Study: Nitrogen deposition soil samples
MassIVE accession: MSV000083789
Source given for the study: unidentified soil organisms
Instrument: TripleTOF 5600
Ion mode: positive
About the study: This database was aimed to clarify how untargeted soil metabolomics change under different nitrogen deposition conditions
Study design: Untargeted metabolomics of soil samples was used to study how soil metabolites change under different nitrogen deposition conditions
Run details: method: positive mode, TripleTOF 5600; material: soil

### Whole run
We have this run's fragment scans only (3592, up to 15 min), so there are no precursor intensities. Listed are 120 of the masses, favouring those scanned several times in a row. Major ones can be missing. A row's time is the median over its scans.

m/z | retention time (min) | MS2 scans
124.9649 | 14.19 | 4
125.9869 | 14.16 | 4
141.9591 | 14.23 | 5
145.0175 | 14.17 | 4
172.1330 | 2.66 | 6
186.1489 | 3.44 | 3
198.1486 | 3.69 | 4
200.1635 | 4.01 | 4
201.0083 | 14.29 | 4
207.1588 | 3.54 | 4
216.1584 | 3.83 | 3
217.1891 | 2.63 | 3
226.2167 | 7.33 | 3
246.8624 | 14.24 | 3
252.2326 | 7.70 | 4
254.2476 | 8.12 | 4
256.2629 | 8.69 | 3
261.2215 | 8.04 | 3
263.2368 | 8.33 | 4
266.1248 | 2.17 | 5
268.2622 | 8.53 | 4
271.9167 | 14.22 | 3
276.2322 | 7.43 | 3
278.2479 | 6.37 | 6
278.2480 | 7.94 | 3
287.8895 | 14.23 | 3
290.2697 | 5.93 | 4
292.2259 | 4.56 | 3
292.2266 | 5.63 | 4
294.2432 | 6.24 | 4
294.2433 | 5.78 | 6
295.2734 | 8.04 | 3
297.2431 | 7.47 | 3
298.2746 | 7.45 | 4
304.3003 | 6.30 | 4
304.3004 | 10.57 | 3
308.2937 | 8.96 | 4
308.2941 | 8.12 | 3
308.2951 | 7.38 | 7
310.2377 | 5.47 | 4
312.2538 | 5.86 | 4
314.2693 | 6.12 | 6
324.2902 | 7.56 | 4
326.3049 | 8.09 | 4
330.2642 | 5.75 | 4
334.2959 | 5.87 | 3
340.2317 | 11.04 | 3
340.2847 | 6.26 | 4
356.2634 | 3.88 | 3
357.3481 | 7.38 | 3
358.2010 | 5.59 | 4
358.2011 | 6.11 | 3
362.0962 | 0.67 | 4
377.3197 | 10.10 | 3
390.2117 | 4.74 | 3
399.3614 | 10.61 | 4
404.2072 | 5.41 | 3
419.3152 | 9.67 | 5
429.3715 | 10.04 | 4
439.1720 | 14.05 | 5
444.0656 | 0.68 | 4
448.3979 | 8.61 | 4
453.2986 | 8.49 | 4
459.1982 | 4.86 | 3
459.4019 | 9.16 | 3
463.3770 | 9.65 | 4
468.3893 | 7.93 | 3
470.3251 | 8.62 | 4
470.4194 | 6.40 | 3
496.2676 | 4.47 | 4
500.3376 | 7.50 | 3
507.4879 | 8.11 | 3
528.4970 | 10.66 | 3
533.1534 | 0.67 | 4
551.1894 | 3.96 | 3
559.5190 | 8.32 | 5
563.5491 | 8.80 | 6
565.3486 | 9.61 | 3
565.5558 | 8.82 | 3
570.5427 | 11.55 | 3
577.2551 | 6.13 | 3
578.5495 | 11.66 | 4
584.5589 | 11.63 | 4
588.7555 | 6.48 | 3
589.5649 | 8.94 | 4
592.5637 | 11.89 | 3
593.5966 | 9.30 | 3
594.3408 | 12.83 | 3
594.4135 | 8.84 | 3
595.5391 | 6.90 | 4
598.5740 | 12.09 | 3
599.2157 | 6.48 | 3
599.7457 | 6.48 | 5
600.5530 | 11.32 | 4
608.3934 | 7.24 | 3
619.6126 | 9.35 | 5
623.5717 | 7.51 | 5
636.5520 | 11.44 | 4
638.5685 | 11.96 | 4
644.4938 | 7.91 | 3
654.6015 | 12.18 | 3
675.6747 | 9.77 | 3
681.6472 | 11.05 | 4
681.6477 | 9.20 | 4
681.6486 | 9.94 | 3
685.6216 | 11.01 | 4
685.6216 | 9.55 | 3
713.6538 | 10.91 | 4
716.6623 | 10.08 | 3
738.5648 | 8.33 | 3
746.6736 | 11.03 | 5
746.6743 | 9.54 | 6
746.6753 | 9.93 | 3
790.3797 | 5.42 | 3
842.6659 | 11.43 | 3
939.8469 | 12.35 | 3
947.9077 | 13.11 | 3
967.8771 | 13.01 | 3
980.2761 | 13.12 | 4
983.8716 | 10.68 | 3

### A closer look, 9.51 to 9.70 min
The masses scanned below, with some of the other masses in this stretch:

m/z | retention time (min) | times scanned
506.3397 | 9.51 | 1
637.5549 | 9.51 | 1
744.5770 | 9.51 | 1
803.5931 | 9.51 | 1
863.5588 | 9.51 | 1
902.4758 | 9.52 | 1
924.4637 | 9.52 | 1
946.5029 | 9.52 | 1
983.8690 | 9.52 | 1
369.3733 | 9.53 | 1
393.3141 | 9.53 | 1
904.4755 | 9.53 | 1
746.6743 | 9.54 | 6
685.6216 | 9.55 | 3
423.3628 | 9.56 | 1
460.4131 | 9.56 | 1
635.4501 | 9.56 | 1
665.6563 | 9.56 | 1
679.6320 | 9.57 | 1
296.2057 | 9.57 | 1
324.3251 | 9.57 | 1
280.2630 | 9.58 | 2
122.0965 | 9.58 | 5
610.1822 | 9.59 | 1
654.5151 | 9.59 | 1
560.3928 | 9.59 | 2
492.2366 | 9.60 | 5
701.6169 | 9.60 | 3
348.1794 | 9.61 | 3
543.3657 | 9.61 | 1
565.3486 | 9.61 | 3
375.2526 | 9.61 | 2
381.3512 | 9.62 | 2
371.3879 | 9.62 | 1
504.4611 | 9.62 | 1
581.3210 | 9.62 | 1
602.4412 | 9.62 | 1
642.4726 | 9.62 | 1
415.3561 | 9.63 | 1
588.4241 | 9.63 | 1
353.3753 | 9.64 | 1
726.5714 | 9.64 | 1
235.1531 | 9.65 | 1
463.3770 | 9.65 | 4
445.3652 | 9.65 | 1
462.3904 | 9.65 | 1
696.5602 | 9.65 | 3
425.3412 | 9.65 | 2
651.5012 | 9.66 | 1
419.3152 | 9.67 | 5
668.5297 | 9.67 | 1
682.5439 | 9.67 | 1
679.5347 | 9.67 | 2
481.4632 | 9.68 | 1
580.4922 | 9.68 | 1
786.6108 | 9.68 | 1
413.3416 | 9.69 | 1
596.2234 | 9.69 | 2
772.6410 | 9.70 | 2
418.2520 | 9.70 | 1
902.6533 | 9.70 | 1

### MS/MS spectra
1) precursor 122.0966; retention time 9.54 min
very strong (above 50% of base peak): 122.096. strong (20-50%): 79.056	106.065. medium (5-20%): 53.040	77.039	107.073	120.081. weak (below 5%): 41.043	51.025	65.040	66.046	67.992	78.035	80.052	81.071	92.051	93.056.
Ion C8H12N+, likely [M+H]+ of C8H11N; structure open. Class: Pyridines and derivatives.
Possible structures for C8H11N [M+H]+ (probability): 2,4,6-Trimethylpyridine, Cc1cc(C)nc(C)c1, p=28% | 2,3,6-trimethylpyridine, Cc1ccc(C)c(C)n1, p=6% | 2,3,5-Trimethylpyridine, Cc1cnc(C)c(C)c1, p=4% | not listed, p=62%
Annotated peaks: 53.040 C4H5+ | 77.039 C6H5+ | 78.035 C5H4N+ | 81.071 C6H9+ | 106.065 C7H8N+ | 122.096 C8H12N+ (precursor)

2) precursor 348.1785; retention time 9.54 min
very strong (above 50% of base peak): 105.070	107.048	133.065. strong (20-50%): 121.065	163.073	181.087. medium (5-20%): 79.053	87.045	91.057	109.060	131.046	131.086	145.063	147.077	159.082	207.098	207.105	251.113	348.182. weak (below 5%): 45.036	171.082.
Ion C19H26NO5+, likely [M+NH4]+ of C19H22O5; structure open.
Possible structures for C19H22O5 [M+NH4]+ (probability): OCC(O)COc1ccc(Cc2ccc(OCC3CO3)cc2)cc1, p=13% | OCC(O)COc1ccccc1Cc1ccccc1OCC1CO1, p=6% | OCC(O)COc1ccccc1Cc1ccc(OCC2CO2)cc1, p=5% | not listed, p=76%
Annotated peaks: 79.053 C6H7+ | 87.045 C4H7O2+ | 105.070 C8H9+ | 107.048 C7H7O+ | 121.065 C8H9O+ | 131.086 C10H11+ | 133.065 C9H9O+ | 145.063 C10H9O+ | 159.082 C11H11O+ | 171.082 C12H11O+ | 181.087 C10H13O3+ | 348.182 C19H26NO5+ (precursor)

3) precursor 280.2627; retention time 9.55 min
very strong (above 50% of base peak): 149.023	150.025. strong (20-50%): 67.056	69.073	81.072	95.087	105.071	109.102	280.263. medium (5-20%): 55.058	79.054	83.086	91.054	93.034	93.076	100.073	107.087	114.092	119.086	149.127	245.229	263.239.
The ion is C18H34NO+. A better scan would help confirm this. Some main peaks are unassigned, so the spectrum may be mixed.

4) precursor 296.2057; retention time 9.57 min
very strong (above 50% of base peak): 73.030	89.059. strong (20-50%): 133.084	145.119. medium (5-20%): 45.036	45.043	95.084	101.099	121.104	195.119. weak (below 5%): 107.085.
Fragments with one fitting formula: 89.059 C4H9O2+, 73.030 C3H5O2+. Formula candidates: C13H30NO6+, score 0.25.

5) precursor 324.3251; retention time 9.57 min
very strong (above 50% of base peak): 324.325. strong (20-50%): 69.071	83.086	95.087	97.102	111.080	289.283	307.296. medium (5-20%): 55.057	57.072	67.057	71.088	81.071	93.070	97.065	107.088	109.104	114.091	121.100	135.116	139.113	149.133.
The ion is C21H42NO+. A better scan would help confirm this.

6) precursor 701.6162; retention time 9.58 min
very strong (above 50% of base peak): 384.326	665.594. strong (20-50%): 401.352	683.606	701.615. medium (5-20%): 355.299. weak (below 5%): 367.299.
Tentatively CCCCCCC(O)CCCCCCCCCCC(=O)NCc1cccc(CNC(=O)CCCCCCCCCCC(O)CCCCCC)c1 or a related isomer (C44H80N2O4, [M+H]+). Class: Fatty Acyls.
Annotated peaks: 355.299 C25H39O+ | 367.299 C26H39O+ | 384.326 C26H42NO+ | 401.352 C26H45N2O+ | 665.594 C44H77N2O2+ | 683.606 C44H79N2O3+ | 701.615 C44H81N2O4+ (precursor)

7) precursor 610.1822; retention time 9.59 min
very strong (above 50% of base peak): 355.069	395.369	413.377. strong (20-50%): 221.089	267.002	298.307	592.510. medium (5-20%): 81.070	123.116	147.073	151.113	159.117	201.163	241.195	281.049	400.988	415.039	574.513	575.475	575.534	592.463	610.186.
Fragments with one fitting formula: 159.117 C12H15+, 81.070 C6H9+.

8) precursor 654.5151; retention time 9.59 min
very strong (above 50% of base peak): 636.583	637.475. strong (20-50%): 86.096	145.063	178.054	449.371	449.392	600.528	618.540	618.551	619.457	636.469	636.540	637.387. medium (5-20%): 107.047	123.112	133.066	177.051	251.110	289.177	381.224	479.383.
Neutral losses: HCl to 618.540. Fragments with one fitting formula: 86.096 C5H12N+.

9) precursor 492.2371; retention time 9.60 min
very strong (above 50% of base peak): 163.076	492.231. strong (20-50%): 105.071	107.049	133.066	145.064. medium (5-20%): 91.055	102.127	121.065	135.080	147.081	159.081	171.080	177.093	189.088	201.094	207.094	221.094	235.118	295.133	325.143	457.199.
Neutral losses: H2O + NH3 to 457.199. Fragments with one fitting formula: 105.071 C8H9+, 102.127 C6H16N+, 91.055 C7H7+.

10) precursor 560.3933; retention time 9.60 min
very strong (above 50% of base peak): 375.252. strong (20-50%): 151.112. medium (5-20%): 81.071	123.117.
triacylglycerol; TG 30:6; C33H50O6; [M+NH4]+.
Annotated peaks: 81.071 C6H9+ | 123.117 C9H15+ | 151.112 C10H15O+ | 375.252 C23H35O4+

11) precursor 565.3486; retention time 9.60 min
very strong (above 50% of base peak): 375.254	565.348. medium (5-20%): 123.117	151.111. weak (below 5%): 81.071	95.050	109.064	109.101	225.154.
Comes out with scan 10, and together they fit one molecule, C33H50O6, as [M+NH4]+ there and [M+Na]+ here. The ion is then C33H50NaO6+.
Annotated peaks: 81.071 C6H9+ | 95.050 C6H7O+ | 109.064 C7H9O+ | 109.101 C8H13+ | 123.117 C9H15+ | 151.111 C10H15O+ | 565.348 C33H50NaO6+ (precursor)

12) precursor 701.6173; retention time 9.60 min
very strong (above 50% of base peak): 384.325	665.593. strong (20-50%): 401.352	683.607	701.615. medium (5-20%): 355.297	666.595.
Tentatively CCCCCCC(O)CCCCCCCCCCC(=O)NCc1cccc(CNC(=O)CCCCCCCCCCC(O)CCCCCC)c1 or a related isomer (C44H80N2O4, [M+H]+). Class: Fatty Acyls.
Annotated peaks: 384.325 C26H42NO+ | 401.352 C26H45N2O+ | 665.593 C44H77N2O2+ | 683.607 C44H79N2O3+ | 701.615 C44H81N2O4+ (precursor)

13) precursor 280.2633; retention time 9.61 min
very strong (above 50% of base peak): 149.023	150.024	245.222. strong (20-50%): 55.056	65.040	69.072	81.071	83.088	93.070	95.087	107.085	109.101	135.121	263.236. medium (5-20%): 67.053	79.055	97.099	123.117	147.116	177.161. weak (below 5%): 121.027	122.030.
Best ion formula, uncertain: C18H34NO+. Some main peaks are unassigned, so the spectrum may be mixed.

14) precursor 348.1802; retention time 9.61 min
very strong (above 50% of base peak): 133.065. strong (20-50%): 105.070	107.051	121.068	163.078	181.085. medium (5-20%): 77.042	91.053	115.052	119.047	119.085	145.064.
Ion C19H26NO5+, likely [M+NH4]+ of C19H22O5; structure open.
Possible structures for C19H22O5 [M+NH4]+ (probability): OCC(O)COc1ccc(Cc2ccc(OCC3CO3)cc2)cc1, p=13% | OCC(O)COc1ccccc1Cc1ccccc1OCC1CO1, p=6% | OCC(O)COc1ccccc1Cc1ccc(OCC2CO2)cc1, p=5% | not listed, p=76%
Annotated peaks: 91.053 C7H7+ | 105.070 C8H9+ | 119.085 C9H11+ | 133.065 C9H9O+ | 145.064 C10H9O+ | 181.085 C10H13O3+

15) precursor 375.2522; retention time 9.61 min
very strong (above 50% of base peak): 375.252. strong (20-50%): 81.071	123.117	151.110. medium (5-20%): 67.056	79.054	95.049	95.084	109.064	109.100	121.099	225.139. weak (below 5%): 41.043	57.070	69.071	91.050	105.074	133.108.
The ion is C23H35O4+.
Annotated peaks: 57.070 C4H9+ | 67.056 C5H7+ | 69.071 C5H9+ | 79.054 C6H7+ | 81.071 C6H9+ | 95.049 C6H7O+ | 95.084 C7H11+ | 109.064 C7H9O+ | 109.100 C8H13+ | 123.117 C9H15+ | 151.110 C10H15O+ | 375.252 C23H35O4+ (precursor)

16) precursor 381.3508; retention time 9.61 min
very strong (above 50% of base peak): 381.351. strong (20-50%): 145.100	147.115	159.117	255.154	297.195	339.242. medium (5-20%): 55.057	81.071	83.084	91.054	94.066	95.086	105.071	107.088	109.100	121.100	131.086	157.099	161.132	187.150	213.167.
Best ion formula, uncertain: C28H45+.

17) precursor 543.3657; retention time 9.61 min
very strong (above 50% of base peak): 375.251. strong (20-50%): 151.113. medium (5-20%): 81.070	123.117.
Appears at about the same time as scan 10, and together they fit one molecule, C33H50O6, as [M+NH4]+ there and [M+H]+ here. That would make the ion C33H51O6+.
Annotated peaks: 81.070 C6H9+ | 123.117 C9H15+ | 151.113 C10H15O+ | 375.251 C23H35O4+

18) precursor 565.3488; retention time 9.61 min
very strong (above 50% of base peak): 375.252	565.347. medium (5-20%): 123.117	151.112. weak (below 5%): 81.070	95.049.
Elutes with scan 10, and together they fit one molecule, C33H50O6, as [M+NH4]+ there and [M+Na]+ here. So this ion is probably C33H50NaO6+.
Annotated peaks: 81.070 C6H9+ | 95.049 C6H7O+ | 123.117 C9H15+ | 151.112 C10H15O+ | 565.347 C33H50NaO6+ (precursor)

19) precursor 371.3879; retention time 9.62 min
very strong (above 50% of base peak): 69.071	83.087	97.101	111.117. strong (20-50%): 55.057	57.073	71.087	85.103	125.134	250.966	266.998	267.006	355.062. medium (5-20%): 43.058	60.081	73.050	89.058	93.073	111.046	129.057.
Ion C24H51O2+, likely [M+H]+ of C24H50O2; structure open. Some main peaks are unassigned, so the spectrum may be mixed.

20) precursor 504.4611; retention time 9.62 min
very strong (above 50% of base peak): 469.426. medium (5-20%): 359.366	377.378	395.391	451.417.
Ion C29H62NO5+, likely [M+NH4]+ of C29H58O5; structure open. Class: Fatty Acyls.
Annotated peaks: 359.366 C26H47+ | 377.378 C26H49O+ | 395.391 C26H51O2+ | 451.417 C29H55O3+ | 469.426 C29H57O4+

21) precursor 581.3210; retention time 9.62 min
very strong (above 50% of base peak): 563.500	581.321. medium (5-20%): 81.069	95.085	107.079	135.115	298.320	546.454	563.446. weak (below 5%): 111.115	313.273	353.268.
Elutes with scan 10, and together they fit one molecule, C33H50O6, as [M+NH4]+ there and [M+K]+ here. The ion is then C33H50KO6+.

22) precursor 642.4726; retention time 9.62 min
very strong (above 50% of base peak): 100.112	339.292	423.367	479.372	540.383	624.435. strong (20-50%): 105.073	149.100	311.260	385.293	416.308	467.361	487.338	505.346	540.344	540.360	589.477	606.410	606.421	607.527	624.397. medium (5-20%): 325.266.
Fragments with one fitting formula: 100.112 C6H14N+.

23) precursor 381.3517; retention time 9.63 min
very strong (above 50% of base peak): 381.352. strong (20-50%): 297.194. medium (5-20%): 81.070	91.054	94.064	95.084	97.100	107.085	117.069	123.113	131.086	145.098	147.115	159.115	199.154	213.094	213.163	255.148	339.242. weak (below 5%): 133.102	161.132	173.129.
Fragments with one fitting formula: 131.086 C10H11+, 91.054 C7H7+, 81.070 C6H9+.

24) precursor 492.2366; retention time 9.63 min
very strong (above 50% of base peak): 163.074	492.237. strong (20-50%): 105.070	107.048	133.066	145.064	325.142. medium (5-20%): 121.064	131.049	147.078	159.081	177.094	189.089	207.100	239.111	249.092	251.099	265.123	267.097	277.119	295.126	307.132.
Ion C29H34NO6+, likely [M+NH4]+ of C29H30O6; structure open.
Possible structures for C29H30O6 [M+NH4]+ (probability): c1ccc(OCC2CO2)c(Cc2cccc(Cc3ccccc3OCC3CO3)c2OCC2CO2)c1, p=9% | CC(c1ccc(OCC2CO2)cc1)(c1ccc(OCC2CO2)cc1)c1ccc(OCC2CO2)cc1, p=6% | c1cc(OCC2CO2)ccc1Cc1ccc(Cc2ccc(OCC3CO3)cc2)c(OCC2CO2)c1, p=4% | not listed, p=81%
Annotated peaks: 105.070 C8H9+ | 107.048 C7H7O+ | 121.064 C8H9O+ | 131.049 C9H7O+ | 133.066 C9H9O+ | 145.064 C10H9O+ | 159.081 C11H11O+ | 163.074 C10H11O2+ | 189.089 C12H13O2+ | 207.100 C12H15O3+ | 249.092 C17H13O2+ | 265.123 C18H17O2+ | 307.132 C20H19O3+ | 325.142 C20H21O4+ | 492.237 C29H34NO6+ (precursor)

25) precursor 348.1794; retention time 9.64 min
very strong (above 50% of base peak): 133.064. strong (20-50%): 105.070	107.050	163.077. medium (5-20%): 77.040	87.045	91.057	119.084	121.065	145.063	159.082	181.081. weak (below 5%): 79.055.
Ion C19H26NO5+, likely [M+NH4]+ of C19H22O5; structure open.
Possible structures for C19H22O5 [M+NH4]+ (probability): OCC(O)COc1ccc(Cc2ccc(OCC3CO3)cc2)cc1, p=13% | OCC(O)COc1ccccc1Cc1ccccc1OCC1CO1, p=6% | OCC(O)COc1ccccc1Cc1ccc(OCC2CO2)cc1, p=5% | not listed, p=76%
Annotated peaks: 77.040 C6H5+ | 79.055 C6H7+ | 87.045 C4H7O2+ | 105.070 C8H9+ | 107.050 C7H7O+ | 119.084 C9H11+ | 121.065 C8H9O+ | 133.064 C9H9O+ | 159.082 C11H11O+ | 163.077 C10H11O2+

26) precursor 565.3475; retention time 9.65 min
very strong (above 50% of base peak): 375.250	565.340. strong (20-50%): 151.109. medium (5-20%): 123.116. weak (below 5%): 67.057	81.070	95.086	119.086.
Comes out with scan 10, and together they fit one molecule, C33H50O6, as [M+NH4]+ there and [M+Na]+ here. From this scan alone: Fragments with one fitting formula: 119.086 C9H11+. Formula candidates: C26H55NaO9P+, score 0.10.

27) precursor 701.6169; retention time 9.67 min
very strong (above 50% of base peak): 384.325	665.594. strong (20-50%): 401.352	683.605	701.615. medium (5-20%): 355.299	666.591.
Tentatively CCCCCCC(O)CCCCCCCCCCC(=O)NCc1cccc(CNC(=O)CCCCCCCCCCC(O)CCCCCC)c1 or a related isomer (C44H80N2O4, [M+H]+). Class: Fatty Acyls.
Annotated peaks: 384.325 C26H42NO+ | 401.352 C26H45N2O+ | 665.594 C44H77N2O2+ | 683.605 C44H79N2O3+ | 701.615 C44H81N2O4+ (precursor)

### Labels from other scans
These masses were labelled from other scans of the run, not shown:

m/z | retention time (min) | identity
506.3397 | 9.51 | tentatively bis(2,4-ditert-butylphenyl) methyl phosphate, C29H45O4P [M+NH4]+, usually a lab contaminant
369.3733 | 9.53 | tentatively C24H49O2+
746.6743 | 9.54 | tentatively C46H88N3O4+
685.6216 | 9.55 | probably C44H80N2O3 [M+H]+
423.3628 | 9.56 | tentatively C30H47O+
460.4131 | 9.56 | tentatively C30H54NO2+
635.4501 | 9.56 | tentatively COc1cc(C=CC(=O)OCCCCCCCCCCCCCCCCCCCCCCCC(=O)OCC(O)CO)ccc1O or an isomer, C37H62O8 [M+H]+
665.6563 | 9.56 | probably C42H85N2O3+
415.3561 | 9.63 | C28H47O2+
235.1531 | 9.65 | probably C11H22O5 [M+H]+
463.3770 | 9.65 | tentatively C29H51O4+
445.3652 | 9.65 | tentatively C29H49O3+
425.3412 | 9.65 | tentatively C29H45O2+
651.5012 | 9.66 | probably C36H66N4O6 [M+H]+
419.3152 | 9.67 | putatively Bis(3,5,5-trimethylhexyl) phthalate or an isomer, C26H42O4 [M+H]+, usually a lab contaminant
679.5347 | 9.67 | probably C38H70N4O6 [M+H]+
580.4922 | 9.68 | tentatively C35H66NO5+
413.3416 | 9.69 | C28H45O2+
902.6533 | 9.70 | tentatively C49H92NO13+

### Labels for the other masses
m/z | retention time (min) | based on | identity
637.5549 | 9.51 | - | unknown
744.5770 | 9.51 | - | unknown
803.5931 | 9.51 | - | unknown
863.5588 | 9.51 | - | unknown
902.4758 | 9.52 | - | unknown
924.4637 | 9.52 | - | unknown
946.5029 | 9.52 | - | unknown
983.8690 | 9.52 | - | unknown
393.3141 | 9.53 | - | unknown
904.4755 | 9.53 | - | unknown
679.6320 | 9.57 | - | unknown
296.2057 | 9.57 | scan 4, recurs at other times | unknown (perhaps background, or a peak's tail)
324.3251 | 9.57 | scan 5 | probably C21H42NO+
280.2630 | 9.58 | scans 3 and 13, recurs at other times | probably C18H34NO+ (the spectrum may be mixed) (perhaps background, or a peak's tail)
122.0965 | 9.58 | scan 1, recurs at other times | probably C8H11N [M+H]+ (perhaps background, or a peak's tail)
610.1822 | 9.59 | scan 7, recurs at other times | unknown (perhaps background, or a peak's tail)
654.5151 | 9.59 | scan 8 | unknown
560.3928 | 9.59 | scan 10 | TG 30:6, C33H50O6 [M+NH4]+
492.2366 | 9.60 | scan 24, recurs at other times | probably C29H30O6 [M+NH4]+ (perhaps background, or a peak's tail)
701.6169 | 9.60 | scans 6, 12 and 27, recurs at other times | tentatively CCCCCCC(O)CCCCCCCCCCC(=O)NCc1cccc(CNC(=O)CCCCCCCCCCC(O)CCCCCC)c1 or an isomer, C44H80N2O4 [M+H]+, usually a lab contaminant (perhaps background, or a peak's tail)
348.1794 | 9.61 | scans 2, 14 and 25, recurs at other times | probably C19H22O5 [M+NH4]+ (perhaps background, or a peak's tail)
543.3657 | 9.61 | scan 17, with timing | probably [M+H]+ of the molecule that gives 560.3928 (TG 30:6)
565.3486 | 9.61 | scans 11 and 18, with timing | probably [M+Na]+ of the molecule that gives 560.3928 (TG 30:6)
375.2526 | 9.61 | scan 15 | C23H35O4+
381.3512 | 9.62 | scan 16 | tentatively C28H45+
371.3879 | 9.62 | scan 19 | probably C24H50O2 [M+H]+ (the spectrum may be mixed)
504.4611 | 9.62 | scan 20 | probably C29H58O5 [M+NH4]+
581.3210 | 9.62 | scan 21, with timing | probably [M+K]+ of the molecule that gives 560.3928 (TG 30:6)
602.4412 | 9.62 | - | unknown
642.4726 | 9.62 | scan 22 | unknown
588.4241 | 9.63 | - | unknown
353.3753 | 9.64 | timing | probably [M+H-H2O]+ of the molecule that gives 371.3879 (C24H50O2)
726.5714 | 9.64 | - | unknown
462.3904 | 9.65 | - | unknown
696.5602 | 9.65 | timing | probably [M+NH4]+ of the molecule that gives 679.5347 (C38H70N4O6)
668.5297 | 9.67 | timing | probably [M+NH4]+ of the molecule that gives 651.5012 (C36H66N4O6)
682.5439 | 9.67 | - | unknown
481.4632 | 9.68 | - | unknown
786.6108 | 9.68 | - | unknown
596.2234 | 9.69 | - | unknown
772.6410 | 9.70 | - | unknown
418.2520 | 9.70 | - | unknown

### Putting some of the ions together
- At 9.59 min, 4 masses probably come from one molecule, TG 30:6 (C33H50O6): 560.3928 [M+NH4]+, 543.3657 [M+H]+, 565.3486 [M+Na]+ and 581.3210 [M+K]+.
- At 9.62 min, 2 masses probably come from one molecule, C24H50O2: 371.3879 [M+H]+ and 353.3753 [M+H-H2O]+.
- At 9.66 min, 2 masses probably come from one molecule, C36H66N4O6: 651.5012 [M+H]+ and 668.5297 [M+NH4]+.
- At 9.67 min, 2 masses probably come from one molecule, C38H70N4O6: 679.5347 [M+H]+ and 696.5602 [M+NH4]+.